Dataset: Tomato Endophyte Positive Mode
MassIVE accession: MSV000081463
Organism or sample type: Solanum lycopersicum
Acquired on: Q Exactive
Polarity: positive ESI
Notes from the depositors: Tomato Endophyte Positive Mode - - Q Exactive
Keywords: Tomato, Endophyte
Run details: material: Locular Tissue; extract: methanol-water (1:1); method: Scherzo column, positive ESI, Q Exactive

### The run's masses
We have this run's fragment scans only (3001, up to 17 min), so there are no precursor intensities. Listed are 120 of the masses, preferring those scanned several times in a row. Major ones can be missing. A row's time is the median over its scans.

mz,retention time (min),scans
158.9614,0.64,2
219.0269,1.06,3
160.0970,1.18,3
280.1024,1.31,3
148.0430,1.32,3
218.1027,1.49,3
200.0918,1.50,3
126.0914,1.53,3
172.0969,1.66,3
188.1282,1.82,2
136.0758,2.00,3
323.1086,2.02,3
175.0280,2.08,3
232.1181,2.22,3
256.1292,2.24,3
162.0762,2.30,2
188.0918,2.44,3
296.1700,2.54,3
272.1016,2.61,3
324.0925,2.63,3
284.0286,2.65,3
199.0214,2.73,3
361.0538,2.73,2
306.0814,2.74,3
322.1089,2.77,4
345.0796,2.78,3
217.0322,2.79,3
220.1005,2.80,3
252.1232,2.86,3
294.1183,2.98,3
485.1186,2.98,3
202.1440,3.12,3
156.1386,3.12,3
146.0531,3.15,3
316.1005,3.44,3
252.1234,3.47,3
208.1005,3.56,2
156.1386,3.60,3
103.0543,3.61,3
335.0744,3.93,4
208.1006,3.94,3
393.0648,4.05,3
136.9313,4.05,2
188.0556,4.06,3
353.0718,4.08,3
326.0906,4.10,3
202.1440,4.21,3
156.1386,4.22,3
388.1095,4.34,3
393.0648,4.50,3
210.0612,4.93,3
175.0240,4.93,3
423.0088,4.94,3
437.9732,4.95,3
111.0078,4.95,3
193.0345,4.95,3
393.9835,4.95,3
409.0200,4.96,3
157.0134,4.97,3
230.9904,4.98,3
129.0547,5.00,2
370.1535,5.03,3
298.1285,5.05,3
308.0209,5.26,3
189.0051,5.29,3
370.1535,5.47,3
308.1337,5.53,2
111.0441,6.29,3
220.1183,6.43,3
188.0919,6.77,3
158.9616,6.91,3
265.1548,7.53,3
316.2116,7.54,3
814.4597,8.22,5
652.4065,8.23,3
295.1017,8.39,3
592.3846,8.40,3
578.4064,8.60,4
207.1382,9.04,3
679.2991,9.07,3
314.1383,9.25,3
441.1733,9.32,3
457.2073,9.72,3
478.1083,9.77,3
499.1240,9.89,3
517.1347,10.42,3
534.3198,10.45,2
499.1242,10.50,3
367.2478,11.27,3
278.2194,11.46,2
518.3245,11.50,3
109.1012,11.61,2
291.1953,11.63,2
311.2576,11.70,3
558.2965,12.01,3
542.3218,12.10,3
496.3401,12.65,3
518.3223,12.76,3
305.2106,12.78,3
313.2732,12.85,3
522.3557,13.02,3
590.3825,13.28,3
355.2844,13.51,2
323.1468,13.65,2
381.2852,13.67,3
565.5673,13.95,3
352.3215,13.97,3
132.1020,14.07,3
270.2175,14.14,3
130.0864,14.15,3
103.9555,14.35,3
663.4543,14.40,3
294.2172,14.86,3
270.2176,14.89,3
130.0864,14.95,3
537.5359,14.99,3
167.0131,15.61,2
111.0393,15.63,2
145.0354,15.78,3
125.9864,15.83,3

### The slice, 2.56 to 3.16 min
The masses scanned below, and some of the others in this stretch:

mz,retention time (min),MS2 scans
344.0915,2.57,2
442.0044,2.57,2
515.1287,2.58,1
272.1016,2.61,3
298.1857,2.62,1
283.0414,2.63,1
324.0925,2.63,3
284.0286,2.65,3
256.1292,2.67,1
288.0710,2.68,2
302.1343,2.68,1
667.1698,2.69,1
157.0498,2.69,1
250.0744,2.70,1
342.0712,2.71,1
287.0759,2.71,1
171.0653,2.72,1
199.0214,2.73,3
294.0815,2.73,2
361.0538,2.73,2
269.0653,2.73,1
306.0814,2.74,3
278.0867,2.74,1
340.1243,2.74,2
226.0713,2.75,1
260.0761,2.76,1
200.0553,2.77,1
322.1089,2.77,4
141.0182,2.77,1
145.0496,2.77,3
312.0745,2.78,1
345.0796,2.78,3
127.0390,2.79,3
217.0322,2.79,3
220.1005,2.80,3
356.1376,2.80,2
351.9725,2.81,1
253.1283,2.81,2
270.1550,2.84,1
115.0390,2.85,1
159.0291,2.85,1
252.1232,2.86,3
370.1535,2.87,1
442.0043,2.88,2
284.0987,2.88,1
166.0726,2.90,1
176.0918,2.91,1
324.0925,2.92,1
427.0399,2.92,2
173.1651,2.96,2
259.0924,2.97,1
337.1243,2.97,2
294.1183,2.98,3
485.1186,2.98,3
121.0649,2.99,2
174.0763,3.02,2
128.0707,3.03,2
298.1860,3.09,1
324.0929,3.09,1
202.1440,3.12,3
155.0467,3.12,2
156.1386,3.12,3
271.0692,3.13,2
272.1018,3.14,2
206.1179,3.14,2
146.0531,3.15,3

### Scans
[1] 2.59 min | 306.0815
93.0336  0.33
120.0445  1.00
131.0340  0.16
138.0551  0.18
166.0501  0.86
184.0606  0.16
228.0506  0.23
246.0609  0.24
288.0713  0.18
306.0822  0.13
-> Best ion formula, uncertain: C11H16NO9+. Another ion of the same compound would help confirm this. Estimated probability 0.72.
Peak assignments:
- 306.0822 precursor
- 288.0713 C11H14NO8+ loss of H2O
- 246.0609 C9H12NO7+ loss of C2H4O2
- 228.0506 C9H10NO6+ loss of C2H6O3
- 184.0606 C8H10NO4+ loss of C3H6O5
- 166.0501 C8H8NO3+ loss of C3H8O6
- 138.0551 C7H8NO2+ loss of C4H8O7
- 131.0340 C5H7O4+ loss of C6H9NO5
- 120.0445 C7H6NO+ loss of C4H10O8
- 93.0336 C6H5O+

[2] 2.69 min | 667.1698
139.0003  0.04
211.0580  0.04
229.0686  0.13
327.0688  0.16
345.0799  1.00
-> Ion C24H36NaO20+, likely [2M+Na]+ of C12H18O10; structure open. Another ion of the same compound would help confirm this. Estimated probability 0.92.
Peak assignments:
- 345.0799 C12H18NaO10+
- 327.0688 C12H16NaO9+
- 229.0686 C8H14NaO6+
- 211.0580 C8H12NaO5+

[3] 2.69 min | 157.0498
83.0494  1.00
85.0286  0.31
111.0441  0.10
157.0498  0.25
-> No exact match. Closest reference: 3,4-dimethoxy-5-hydroxybenzaldehyde, COC(=CO)C(=CCC=O)OC ([M+H]+ 173.0808), shifted by -16.0313 (-CH4). 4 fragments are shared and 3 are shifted. Formula C7H8O4, [M+H]+. The scaffold is a hypothesis.
Peak assignments:
- 157.0498 precursor
- 111.0441 C6H7O2+ loss of CH2O2
- 85.0286 C4H5O2+ loss of C3H4O2
- 83.0494 C5H7O+ loss of C2H2O3

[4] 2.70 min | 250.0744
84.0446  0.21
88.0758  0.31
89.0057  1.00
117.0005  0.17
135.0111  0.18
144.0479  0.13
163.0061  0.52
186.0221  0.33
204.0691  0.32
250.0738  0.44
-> Ion C9H16NO5S+, likely [M+H]+ of C9H15NO5S; structure open. Estimated probability 0.81. Likely class: Carboxylic acids and derivatives.
Peak assignments:
- 250.0738 precursor
- 204.0691 C8H14NO3S+ loss of CH2O2
- 186.0221 C7H8NO3S+
- 163.0061 C5H7O4S+ loss of C4H9NO
- 144.0479 C6H10NOS+ loss of C3H6O4
- 135.0111 C4H7O3S+ loss of C5H9NO2
- 117.0005 C4H5O2S+ loss of C5H11NO3
- 89.0057 C3H5OS+ loss of C6H11NO4
- 88.0758 C4H10NO+ loss of C5H6O4S
- 84.0446 C4H6NO+ loss of C5H10O4S

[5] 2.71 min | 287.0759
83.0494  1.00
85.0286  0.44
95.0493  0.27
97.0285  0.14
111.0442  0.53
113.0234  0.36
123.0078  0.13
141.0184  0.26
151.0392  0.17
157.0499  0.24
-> Elutes with scan 2, and together they fit one molecule, C12H18O10, as [2M+Na]+ there and [M+H-2H2O]+ here. That would make the ion C12H15O8+.
Peak assignments:
- 157.0499 C7H9O4+ loss of C5H6O4
- 151.0392 C8H7O3+ loss of C4H8O5
- 141.0184 C6H5O4+ loss of C6H10O4
- 113.0234 C5H5O3+ loss of C7H10O5
- 111.0442 C6H7O2+ loss of C6H8O6
- 97.0285 C5H5O2+ loss of C7H10O6
- 95.0493 C6H7O+ loss of C6H8O7
- 85.0286 C4H5O2+
- 83.0494 C5H7O+

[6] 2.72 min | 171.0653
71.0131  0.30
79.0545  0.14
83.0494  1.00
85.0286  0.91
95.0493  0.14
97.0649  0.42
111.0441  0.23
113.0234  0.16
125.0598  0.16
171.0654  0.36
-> Ion formula C8H11O4+; adduct and structure open. Estimated probability 1.00.
Peak assignments:
- 171.0654 precursor
- 125.0598 C7H9O2+ loss of CH2O2
- 113.0234 C5H5O3+ loss of C3H6O
- 111.0441 C6H7O2+ loss of C2H4O2
- 97.0649 C6H9O+ loss of C2H2O3
- 95.0493 C6H7O+ loss of C2H4O3
- 85.0286 C4H5O2+ loss of C4H6O2
- 83.0494 C5H7O+ loss of C3H4O3
- 79.0545 C6H7+ loss of C2H4O4
- 71.0131 C3H3O2+ loss of C5H8O2

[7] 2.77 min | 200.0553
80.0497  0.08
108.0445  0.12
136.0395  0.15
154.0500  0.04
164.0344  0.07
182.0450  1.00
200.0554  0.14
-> Ion C8H10NO5+, likely [M+H]+ of C8H9NO5; structure open. Estimated probability 0.97.
Chance of each structure for C8H9NO5 [M+H]+:
- 3-hydroxy-4,5-bis(hydroxymethyl)pyridine-2-carboxylic acid, O=C(O)c1ncc(CO)c(CO)c1O (14%)
- other (86%)
Peak assignments:
- 200.0554 precursor
- 182.0450 C8H8NO4+ loss of H2O
- 164.0344 C8H6NO3+ loss of 2 H2O
- 154.0500 C7H8NO3+ loss of CH2O2
- 136.0395 C7H6NO2+ loss of CH2O2 + H2O
- 108.0445 C6H6NO+ loss of C2H4O4
- 80.0497 C5H6N+ loss of C3H4O5

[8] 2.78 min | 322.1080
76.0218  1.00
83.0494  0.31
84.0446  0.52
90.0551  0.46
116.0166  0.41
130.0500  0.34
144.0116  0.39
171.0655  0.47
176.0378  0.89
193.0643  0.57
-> Ion C11H20N3O6S+, likely [M+H]+ of C11H19N3O6S; structure open. Estimated probability 0.99. Likely class: Carboxylic acids and derivatives.
Chance of each structure for C11H19N3O6S [M+H]+:
- COC(=O)CNC(=O)C(CS)NC(=O)CCC(N)C(=O)O (44%)
- other (56%)
Peak assignments:
- 193.0643 C6H13N2O3S+ loss of C5H7NO3
- 176.0378 C6H10NO3S+ loss of C5H10N2O3
- 171.0655 C8H11O4+ loss of C3H9N3O2S
- 144.0116 C5H6NO2S+ loss of C6H14N2O4
- 130.0500 C5H8NO3+ loss of C6H12N2O3S
- 116.0166 C4H6NOS+
- 90.0551 C3H8NO2+
- 84.0446 C4H6NO+
- 83.0494 C5H7O+
- 76.0218 C2H6NS+

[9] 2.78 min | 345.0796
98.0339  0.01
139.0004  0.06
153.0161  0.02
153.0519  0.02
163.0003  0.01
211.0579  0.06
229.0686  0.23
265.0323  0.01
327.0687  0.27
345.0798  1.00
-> Ion C12H18NaO10+, likely [M+Na]+ of C12H18O10; structure open. Estimated probability 0.98.
Chance of each structure for C12H18O10 [M+Na]+:
- Lepidimoic acid, CC1OC(O)C(OC2OC(C(=O)O)=CC(O)C2O)C(O)C1O (37%)
- CC(O)C(O)C(O)C(C=O)OC1OC(C(=O)O)=CC(O)C1O (14%)
- CC(O)C1OC(O)C(OC2OC(C(=O)O)=CC(O)C2O)C1O (4%)
- other (45%)
Peak assignments:
- 345.0798 precursor
- 327.0687 C12H16NaO9+ loss of H2O
- 229.0686 C8H14NaO6+ loss of C4H4O4
- 211.0579 C8H12NaO5+ loss of C4H6O5
- 163.0003 C6H4NaO4+ loss of C6H14O6
- 153.0519 C6H10NaO3+ loss of C6H8O7
- 153.0161 C5H6NaO4+ loss of C7H12O6
- 139.0004 C4H4NaO4+

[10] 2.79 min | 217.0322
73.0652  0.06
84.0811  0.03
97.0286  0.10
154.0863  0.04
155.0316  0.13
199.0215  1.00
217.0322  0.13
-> Ion C6H10NaO7+, likely [M+Na]+ of C6H10O7; structure open. Estimated probability 0.97.
Chance of each structure for C6H10O7 [M+Na]+:
- 2,3,4,5-tetrahydroxy-6-oxohexanoic acid, O=CC(O)C(O)C(O)C(O)C(=O)O (22%)
- Glucuronic acid, O=C(O)C1OC(O)C(O)C(O)C1O (6%)
- 2,3,4-trihydroxy-5-(hydroxymethyl)oxolane-2-carboxylic acid, O=C(O)C1(O)OC(CO)C(O)C1O (4%)
- other (68%)
Peak assignments:
- 217.0322 precursor
- 199.0215 C6H8NaO6+ loss of H2O
- 155.0316 C5H8NaO4+ loss of CH2O3
- 97.0286 C5H5O2+

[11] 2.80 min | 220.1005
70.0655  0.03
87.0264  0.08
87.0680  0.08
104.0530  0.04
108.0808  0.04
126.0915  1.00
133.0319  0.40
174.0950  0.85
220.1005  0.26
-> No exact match. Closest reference: N-lactoyl-Methionine, CSCCC(NC(=O)C(C)O)C(=O)O ([M+H]+ 222.0795), shifted by -1.9793 (+CH2 -O). 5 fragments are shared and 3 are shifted. Likely C9H17NO3S, observed as [M+H]+. The formula is firmer than the structure.
Peak assignments:
- 220.1005 precursor
- 174.0950 C8H16NOS+ loss of CH2O2
- 133.0319 C5H9O2S+ loss of C4H9NO
- 126.0915 C7H12NO+ loss of C2H6O2S
- 104.0530 C4H10NS+ loss of C5H8O3
- 87.0264 C4H7S+ loss of C5H11NO3

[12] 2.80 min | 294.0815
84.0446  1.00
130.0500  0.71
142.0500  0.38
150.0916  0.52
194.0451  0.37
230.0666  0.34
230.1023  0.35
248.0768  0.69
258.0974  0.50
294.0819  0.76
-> C10H16NO9+ fits the precursor's mass; [M+H]+ of C10H15NO9. Structure not assigned.
Peak assignments:
- 294.0819 precursor
- 248.0768 C9H14NO7+ loss of CH2O2
- 230.0666 C9H12NO6+ loss of CH2O2 + H2O
- 194.0451 C9H8NO4+
- 142.0500 C6H8NO3+ loss of C4H8O6
- 130.0500 C5H8NO3+ loss of C5H8O6
- 84.0446 C4H6NO+

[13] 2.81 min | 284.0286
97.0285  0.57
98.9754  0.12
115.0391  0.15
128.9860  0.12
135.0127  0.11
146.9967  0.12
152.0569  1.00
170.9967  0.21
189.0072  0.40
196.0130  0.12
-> Small ions: 97.0285 C5H5O2+.

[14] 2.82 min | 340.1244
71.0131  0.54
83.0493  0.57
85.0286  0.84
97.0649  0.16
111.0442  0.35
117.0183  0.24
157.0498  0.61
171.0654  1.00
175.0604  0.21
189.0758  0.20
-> Comes out with scan 2, and together they fit one molecule, C12H18O10, as [2M+Na]+ there and [M+NH4]+ here. The ion is then C12H22NO10+.
Chance of each structure for C12H18O10 [M+NH4]+:
- Lepidimoic acid, CC1OC(O)C(OC2OC(C(=O)O)=CC(O)C2O)C(O)C1O (17%)
- CC(O)C(O)C(O)C(C=O)OC1OC(C(=O)O)=CC(O)C1O (3%)
- other (80%)
Peak assignments:
- 189.0758 C8H13O5+ loss of C4H9NO5
- 175.0604 C7H11O5+ loss of C5H11NO5
- 171.0654 C8H11O4+ loss of C4H11NO6
- 157.0498 C7H9O4+ loss of C5H13NO6
- 117.0183 C4H5O4+
- 111.0442 C6H7O2+
- 97.0649 C6H9O+
- 85.0286 C4H5O2+
- 83.0493 C5H7O+
- 71.0131 C3H3O2+

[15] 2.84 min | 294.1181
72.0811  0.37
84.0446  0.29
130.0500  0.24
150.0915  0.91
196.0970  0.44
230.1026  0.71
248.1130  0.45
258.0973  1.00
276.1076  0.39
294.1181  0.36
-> Ion C11H20NO8+, likely [M+H]+ of C11H19NO8; structure open. Estimated probability 0.93. Likely class: Carboxylic acids and derivatives.
Chance of each structure for C11H19NO8 [M+H]+:
- CC(C)C(NC(=O)C1OC(O)C(O)C(O)C1O)C(=O)O (in silico) (17%)
- CC(C)C(NC(=O)C(O)C(O)C(O)C(O)C=O)C(=O)O (in silico) (3%)
- other (80%)
Peak assignments:
- 294.1181 precursor
- 276.1076 C11H18NO7+ loss of H2O
- 258.0973 C11H16NO6+ loss of 2 H2O
- 248.1130 C10H18NO6+ loss of CH2O2
- 230.1026 C10H16NO5+ loss of CH2O2 + H2O
- 196.0970 C10H14NO3+
- 150.0915 C9H12NO+
- 130.0500 C5H8NO3+ loss of C6H12O5
- 84.0446 C4H6NO+
- 72.0811 C4H10N+

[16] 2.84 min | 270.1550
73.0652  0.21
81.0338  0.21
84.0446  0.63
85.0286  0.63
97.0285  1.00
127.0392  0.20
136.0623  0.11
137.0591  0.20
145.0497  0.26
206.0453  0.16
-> Best ion formula, uncertain: C10H24NO7+. Estimated probability 0.80.
Peak assignments:
- 145.0497 C6H9O4+
- 137.0591 C8H9O2+
- 127.0392 C6H7O3+
- 97.0285 C5H5O2+
- 85.0286 C4H5O2+
- 81.0338 C5H5O+
- 73.0652 C4H9O+ loss of C6H15NO6

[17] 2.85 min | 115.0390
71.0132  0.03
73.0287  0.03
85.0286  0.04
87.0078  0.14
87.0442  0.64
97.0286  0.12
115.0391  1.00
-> Ion formula C5H7O3+; adduct and structure open. Estimated probability 1.00.
Peak assignments:
- 115.0391 precursor
- 97.0286 C5H5O2+ loss of H2O
- 87.0442 C4H7O2+ loss of CO
- 87.0078 C3H3O3+ loss of C2H4
- 85.0286 C4H5O2+ loss of CH2O
- 73.0287 C3H5O2+ loss of C2H2O

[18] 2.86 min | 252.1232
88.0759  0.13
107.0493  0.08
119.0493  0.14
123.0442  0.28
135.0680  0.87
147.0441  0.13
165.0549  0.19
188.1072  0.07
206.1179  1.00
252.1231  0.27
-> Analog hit: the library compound | CC(CO)NC(Cc1ccc(O)cc1)C(=O)O | [M+H]+ | delta +12.0000 | +C. (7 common, 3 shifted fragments) Ion C13H18NO4+, neutral C13H17NO4. Treat the relationship as a lead only.
Peak assignments:
- 252.1231 precursor
- 206.1179 C12H16NO2+ loss of CH2O2
- 188.1072 C12H14NO+ loss of CH2O2 + H2O
- 165.0549 C9H9O3+ loss of C4H9NO
- 147.0441 C9H7O2+ loss of C4H11NO2
- 135.0680 C8H9NO+•
- 123.0442 C7H7O2+ loss of C6H11NO2
- 119.0493 C8H7O+ loss of C5H11NO3
- 88.0759 C4H10NO+ loss of C9H8O3

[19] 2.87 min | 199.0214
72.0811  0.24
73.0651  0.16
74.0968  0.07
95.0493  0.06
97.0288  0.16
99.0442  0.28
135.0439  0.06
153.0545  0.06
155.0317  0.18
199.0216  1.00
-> Ion C6H8NaO6+, likely [M+Na]+ of C6H8O6; structure open. Estimated probability 0.76.
Chance of each structure for C6H8O6 [M+Na]+:
- Ascorbic acid, O=C1OC(C(O)CO)C(O)=C1O (11%)
- 3,6-bis(hydroxymethyl)-1,4-dioxane-2,5-dione, O=C1OC(CO)C(=O)OC1CO (3%)
- other (86%)
Peak assignments:
- 199.0216 precursor
- 155.0317 C5H8NaO4+ loss of CO2
- 97.0288 C5H5O2+ loss of CH3NaO4

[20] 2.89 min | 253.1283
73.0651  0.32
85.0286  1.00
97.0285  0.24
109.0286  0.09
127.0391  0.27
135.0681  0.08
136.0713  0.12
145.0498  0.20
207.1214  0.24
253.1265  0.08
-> Ion C10H21O7+, likely [M+H]+ of C10H20O7; structure open. Estimated probability 0.95.
Peak assignments:
- 253.1265 precursor
- 127.0391 C6H7O3+
- 109.0286 C6H5O2+
- 97.0285 C5H5O2+
- 85.0286 C4H5O2+
- 73.0651 C4H9O+ loss of C6H12O6

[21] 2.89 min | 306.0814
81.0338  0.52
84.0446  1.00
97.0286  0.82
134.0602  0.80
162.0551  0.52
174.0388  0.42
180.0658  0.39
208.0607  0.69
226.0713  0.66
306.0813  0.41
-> Best ion formula, uncertain: C10H13N5NaO5+. Another ion of the same compound would help confirm this. Estimated probability 0.74.
Peak assignments:
- 306.0813 precursor
- 174.0388 C5H5N5NaO+ loss of C5H8O4
- 134.0602 C8H8NO+ loss of C2H5N4NaO4
- 97.0286 C5H5O2+
- 84.0446 C4H6NO+
- 81.0338 C5H5O+

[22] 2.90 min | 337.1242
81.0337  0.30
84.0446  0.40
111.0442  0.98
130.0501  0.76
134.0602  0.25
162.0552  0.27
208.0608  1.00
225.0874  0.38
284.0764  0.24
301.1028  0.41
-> Ion C12H21N2O9+, likely [M+H]+ of C12H20N2O9; structure open. Estimated probability 0.97. Likely class: Carboxylic acids and derivatives.
Peak assignments:
- 301.1028 C12H17N2O7+ loss of 2 H2O
- 284.0764 C12H14NO7+ loss of 2 H2O + NH3
- 225.0874 C10H13N2O4+
- 208.0608 C10H10NO4+
- 162.0552 C9H8NO2+
- 134.0602 C8H8NO+
- 130.0501 C5H8NO3+
- 111.0442 C6H7O2+
- 84.0446 C4H6NO+
- 81.0337 C5H5O+

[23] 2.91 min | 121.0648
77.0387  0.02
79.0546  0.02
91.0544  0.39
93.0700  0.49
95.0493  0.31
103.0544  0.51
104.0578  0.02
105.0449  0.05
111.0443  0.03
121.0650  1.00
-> Ion formula C8H9O+; adduct and structure open. Estimated probability 1.00.
Peak assignments:
- 121.0650 precursor
- 103.0544 C8H7+ loss of H2O
- 95.0493 C6H7O+ loss of C2H2
- 93.0700 C7H9+ loss of CO
- 91.0544 C7H7+ loss of CH2O
- 79.0546 C6H7+ loss of C2H2O
- 77.0387 C6H5+ loss of C2H4O

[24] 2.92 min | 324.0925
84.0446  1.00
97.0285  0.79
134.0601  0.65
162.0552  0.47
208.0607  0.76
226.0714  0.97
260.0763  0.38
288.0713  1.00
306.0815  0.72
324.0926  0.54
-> Level 3: related to the [M+H]+ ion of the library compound, O=CC(NC(CCC(=O)O)C(=O)O)C(O)C(O)C(O)CO, with +O -H2 (+13.9793 Da). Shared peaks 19, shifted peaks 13. So [M+H]+ of C11H17NO10. Treat the relationship as a lead only.
Peak assignments:
- 324.0926 precursor
- 306.0815 C11H16NO9+ loss of H2O
- 288.0713 C11H14NO8+ loss of 2 H2O
- 260.0763 C10H14NO7+ loss of CH2O2 + H2O
- 226.0714 C10H12NO5+
- 208.0607 C10H10NO4+
- 97.0285 C5H5O2+
- 84.0446 C4H6NO+

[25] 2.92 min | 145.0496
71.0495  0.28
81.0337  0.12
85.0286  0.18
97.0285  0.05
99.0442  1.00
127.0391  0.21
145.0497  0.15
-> Ion formula C6H9O4+; adduct and structure open. Estimated probability 1.00.
Peak assignments:
- 145.0497 precursor
- 127.0391 C6H7O3+ loss of H2O
- 99.0442 C5H7O2+ loss of CH2O2
- 97.0285 C5H5O2+ loss of CH4O2
- 85.0286 C4H5O2+ loss of C2H4O2
- 81.0337 C5H5O+ loss of CH2O2 + H2O
- 71.0495 C4H7O+ loss of C2H2O3

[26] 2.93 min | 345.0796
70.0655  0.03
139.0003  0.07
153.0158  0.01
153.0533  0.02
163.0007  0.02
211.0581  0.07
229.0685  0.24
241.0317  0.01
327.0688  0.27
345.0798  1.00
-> Formula C12H18O10 ([M+Na]+), rings plus double bonds: 4. No structure assigned.
Peak assignments:
- 345.0798 precursor
- 327.0688 C12H16NaO9+ loss of H2O
- 241.0317 C8H10NaO7+ loss of C4H8O3
- 229.0685 C8H14NaO6+ loss of C4H4O4
- 211.0581 C8H12NaO5+ loss of C4H6O5
- 163.0007 C6H4NaO4+ loss of C6H14O6
- 153.0533 C6H10NaO3+ loss of C6H8O7
- 153.0158 C5H6NaO4+ loss of C7H12O6
- 139.0003 C4H4NaO4+

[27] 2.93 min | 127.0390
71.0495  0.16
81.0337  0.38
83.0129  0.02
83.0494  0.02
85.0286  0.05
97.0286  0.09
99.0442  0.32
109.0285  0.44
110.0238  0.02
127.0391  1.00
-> Ion formula C6H7O3+; adduct and structure open. Estimated probability 1.00.
Peak assignments:
- 127.0391 precursor
- 109.0285 C6H5O2+ loss of H2O
- 99.0442 C5H7O2+ loss of CO
- 97.0286 C5H5O2+ loss of CH2O
- 85.0286 C4H5O2+ loss of C2H2O
- 83.0129 C4H3O2+ loss of C2H4O
- 81.0337 C5H5O+ loss of CH2O2
- 71.0495 C4H7O+ loss of C2O2

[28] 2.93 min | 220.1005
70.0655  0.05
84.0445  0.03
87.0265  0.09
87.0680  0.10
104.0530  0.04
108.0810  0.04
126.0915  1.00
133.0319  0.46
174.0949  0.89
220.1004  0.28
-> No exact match. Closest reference: a known compound, CCCNC(CCSC)C(=O)O ([M+H]+ 192.1053), shifted by +27.9949 (+CO). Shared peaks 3, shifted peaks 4. Likely C9H17NO3S, observed as [M+H]+. The formula is firmer than the structure.
Peak assignments:
- 220.1004 precursor
- 174.0949 C8H16NOS+ loss of CH2O2
- 133.0319 C5H9O2S+ loss of C4H9NO
- 126.0915 C7H12NO+ loss of C2H6O2S
- 87.0265 C4H7S+ loss of C5H11NO3
- 84.0445 C4H6NO+ loss of C5H12O2S

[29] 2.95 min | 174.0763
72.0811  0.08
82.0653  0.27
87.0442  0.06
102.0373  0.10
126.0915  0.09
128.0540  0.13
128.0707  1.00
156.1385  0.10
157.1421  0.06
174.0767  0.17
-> Ion C7H12NO4+, likely [M+H]+ of C7H11NO4; structure open. Estimated probability 0.92.
Peak assignments:
- 174.0767 precursor
- 128.0707 C6H10NO2+ loss of CH2O2
- 87.0442 C4H7O2+ loss of C3H5NO2
- 82.0653 C5H8N+ loss of C2H4O4
- 72.0811 C4H10N+ loss of C3H2O4

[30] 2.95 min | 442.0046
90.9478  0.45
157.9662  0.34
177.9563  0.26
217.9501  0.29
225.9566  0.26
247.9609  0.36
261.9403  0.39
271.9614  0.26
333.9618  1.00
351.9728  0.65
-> Reads as inorganic or metal-containing ion. Estimated probability 0.80.

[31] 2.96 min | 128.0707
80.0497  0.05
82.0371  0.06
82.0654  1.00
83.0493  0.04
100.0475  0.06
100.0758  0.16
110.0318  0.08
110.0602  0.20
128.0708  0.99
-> Ion formula C6H10NO2+; adduct and structure open. Estimated probability 1.00.
Peak assignments:
- 128.0708 precursor
- 110.0602 C6H8NO+ loss of H2O
- 100.0758 C5H10NO+ loss of CO
- 82.0654 C5H8N+ loss of CH2O2
- 80.0497 C5H6N+ loss of CH4O2

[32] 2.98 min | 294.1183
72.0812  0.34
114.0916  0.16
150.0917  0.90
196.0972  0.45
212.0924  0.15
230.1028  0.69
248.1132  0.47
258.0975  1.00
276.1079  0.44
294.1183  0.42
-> Ion C11H20NO8+, likely [M+H]+ of C11H19NO8; structure open. Estimated probability 0.94.
Chance of each structure for C11H19NO8 [M+H]+:
- CC(C)C(NC(=O)C1OC(O)C(O)C(O)C1O)C(=O)O (in silico) (17%)
- CC(C)C(NC(=O)C(O)C(O)C(O)C(O)C=O)C(=O)O (in silico) (3%)
- other (80%)
Peak assignments:
- 294.1183 precursor
- 276.1079 C11H18NO7+ loss of H2O
- 258.0975 C11H16NO6+ loss of 2 H2O
- 248.1132 C10H18NO6+ loss of CH2O2
- 230.1028 C10H16NO5+ loss of CH2O2 + H2O
- 212.0924 C10H14NO4+
- 196.0972 C10H14NO3+
- 150.0917 C9H12NO+
- 114.0916 C6H12NO+ loss of C5H8O7
- 72.0812 C4H10N+

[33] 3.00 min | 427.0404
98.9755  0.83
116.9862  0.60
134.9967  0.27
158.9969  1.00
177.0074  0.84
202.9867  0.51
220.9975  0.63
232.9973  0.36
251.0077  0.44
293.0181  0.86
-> Neutral losses: C6H8O6 to 251.0077. Tentative formulas, best first: C10H21O14P2+, score 0.66. The first would be C10H20O14P2 as [M+H]+. Assuming C10H21O14P2+: fragments: 293.0181 C6H15O9P2+, 251.0077 C4H13O8P2+, 232.9973 C4H11O7P2+, 220.9975 C3H11O7P2+, 202.9867 C3H9O6P2+, 177.0074 C2H11O5P2+, 158.9969 C2H9O4P2+, 116.9862 H7O3P2+.

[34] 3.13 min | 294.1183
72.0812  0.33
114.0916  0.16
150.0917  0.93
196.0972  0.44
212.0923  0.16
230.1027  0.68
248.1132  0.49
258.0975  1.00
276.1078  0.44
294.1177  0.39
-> Ion C11H20NO8+, likely [M+H]+ of C11H19NO8; structure open. Estimated probability 0.94.
Chance of each structure for C11H19NO8 [M+H]+:
- CC(C)C(NC(=O)C1OC(O)C(O)C(O)C1O)C(=O)O (in silico) (17%)
- CC(C)C(NC(=O)C(O)C(O)C(O)C(O)C=O)C(=O)O (in silico) (3%)
- other (80%)
Peak assignments:
- 294.1177 precursor
- 276.1078 C11H18NO7+ loss of H2O
- 258.0975 C11H16NO6+ loss of 2 H2O
- 248.1132 C10H18NO6+ loss of CH2O2
- 230.1027 C10H16NO5+ loss of CH2O2 + H2O
- 212.0923 C10H14NO4+
- 196.0972 C10H14NO3+
- 150.0917 C9H12NO+
- 114.0916 C6H12NO+ loss of C5H8O7
- 72.0812 C4H10N+

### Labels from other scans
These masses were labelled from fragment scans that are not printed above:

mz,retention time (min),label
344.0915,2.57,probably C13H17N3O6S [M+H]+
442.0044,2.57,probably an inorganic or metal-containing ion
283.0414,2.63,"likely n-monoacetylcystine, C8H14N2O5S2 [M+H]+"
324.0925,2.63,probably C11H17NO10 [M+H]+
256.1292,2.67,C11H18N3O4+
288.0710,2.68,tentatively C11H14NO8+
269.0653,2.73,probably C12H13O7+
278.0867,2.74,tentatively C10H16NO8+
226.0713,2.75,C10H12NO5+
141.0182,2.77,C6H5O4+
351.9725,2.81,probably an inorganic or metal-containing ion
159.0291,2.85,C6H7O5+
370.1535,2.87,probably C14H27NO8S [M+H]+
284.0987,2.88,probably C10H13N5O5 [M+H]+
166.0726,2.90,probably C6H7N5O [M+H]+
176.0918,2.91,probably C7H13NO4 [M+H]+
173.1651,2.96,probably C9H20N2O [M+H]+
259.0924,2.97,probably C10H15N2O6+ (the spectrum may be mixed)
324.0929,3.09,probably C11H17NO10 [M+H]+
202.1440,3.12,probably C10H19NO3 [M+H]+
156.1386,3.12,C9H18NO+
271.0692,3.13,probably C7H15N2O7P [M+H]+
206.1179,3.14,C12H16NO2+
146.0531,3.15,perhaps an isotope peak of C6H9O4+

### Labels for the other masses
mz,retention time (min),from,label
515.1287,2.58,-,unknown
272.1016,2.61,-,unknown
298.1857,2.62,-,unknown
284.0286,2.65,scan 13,unknown
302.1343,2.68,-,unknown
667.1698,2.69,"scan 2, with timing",probably [2M+Na]+ of the molecule that gives 340.1243 (C12H18O10)
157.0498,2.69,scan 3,probably C7H8O4 [M+H]+
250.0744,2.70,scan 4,probably C9H15NO5S [M+H]+
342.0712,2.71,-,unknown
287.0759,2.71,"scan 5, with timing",probably [M+H-2H2O]+ of the molecule that gives 340.1243 (C12H18O10)
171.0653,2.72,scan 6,C8H11O4+
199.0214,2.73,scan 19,probably C6H8O6 [M+Na]+
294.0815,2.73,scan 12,probably C10H15NO9 [M+H]+
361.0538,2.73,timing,probably [M+K]+ of the molecule that gives 340.1243 (C12H18O10)
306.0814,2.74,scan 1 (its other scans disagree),tentatively C11H16NO9+
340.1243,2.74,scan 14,probably C12H18O10 [M+NH4]+
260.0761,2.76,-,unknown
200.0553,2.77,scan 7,probably C8H9NO5 [M+H]+
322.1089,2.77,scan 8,probably C11H19N3O6S [M+H]+
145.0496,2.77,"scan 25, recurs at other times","C6H9O4+ (perhaps background, or a peak's tail)"
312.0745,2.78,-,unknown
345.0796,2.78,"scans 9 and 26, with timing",probably [M+Na]+ of the molecule that gives 340.1243 (C12H18O10)
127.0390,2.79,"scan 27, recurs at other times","C6H7O3+ (perhaps background, or a peak's tail)"
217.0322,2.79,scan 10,probably C6H10O7 [M+Na]+
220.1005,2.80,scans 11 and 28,probably C9H17NO3S [M+H]+
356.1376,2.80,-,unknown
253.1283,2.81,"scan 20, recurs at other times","probably C10H20O7 [M+H]+ (perhaps background, or a peak's tail)"
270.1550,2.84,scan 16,tentatively C10H24NO7+
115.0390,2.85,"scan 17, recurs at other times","C5H7O3+ (perhaps background, or a peak's tail)"
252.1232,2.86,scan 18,probably C13H17NO4 [M+H]+
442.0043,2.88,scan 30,probably an inorganic or metal-containing ion
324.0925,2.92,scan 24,probably C11H17NO10 [M+H]+
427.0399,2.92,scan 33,unknown
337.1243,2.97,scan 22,probably C12H20N2O9 [M+H]+
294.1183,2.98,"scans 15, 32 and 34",probably C11H19NO8 [M+H]+
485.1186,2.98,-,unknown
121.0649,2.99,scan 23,C8H9O+
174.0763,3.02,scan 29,probably C7H11NO4 [M+H]+
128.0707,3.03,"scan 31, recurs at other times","C6H10NO2+ (perhaps background, or a peak's tail)"
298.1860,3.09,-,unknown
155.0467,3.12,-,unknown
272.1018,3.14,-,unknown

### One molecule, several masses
- At 2.74 min, 5 masses probably come from one molecule, C12H18O10: 340.1243 [M+NH4]+, 345.0796 [M+Na]+, 361.0538 [M+K]+, 287.0759 [M+H-2H2O]+ and 667.1698 [2M+Na]+.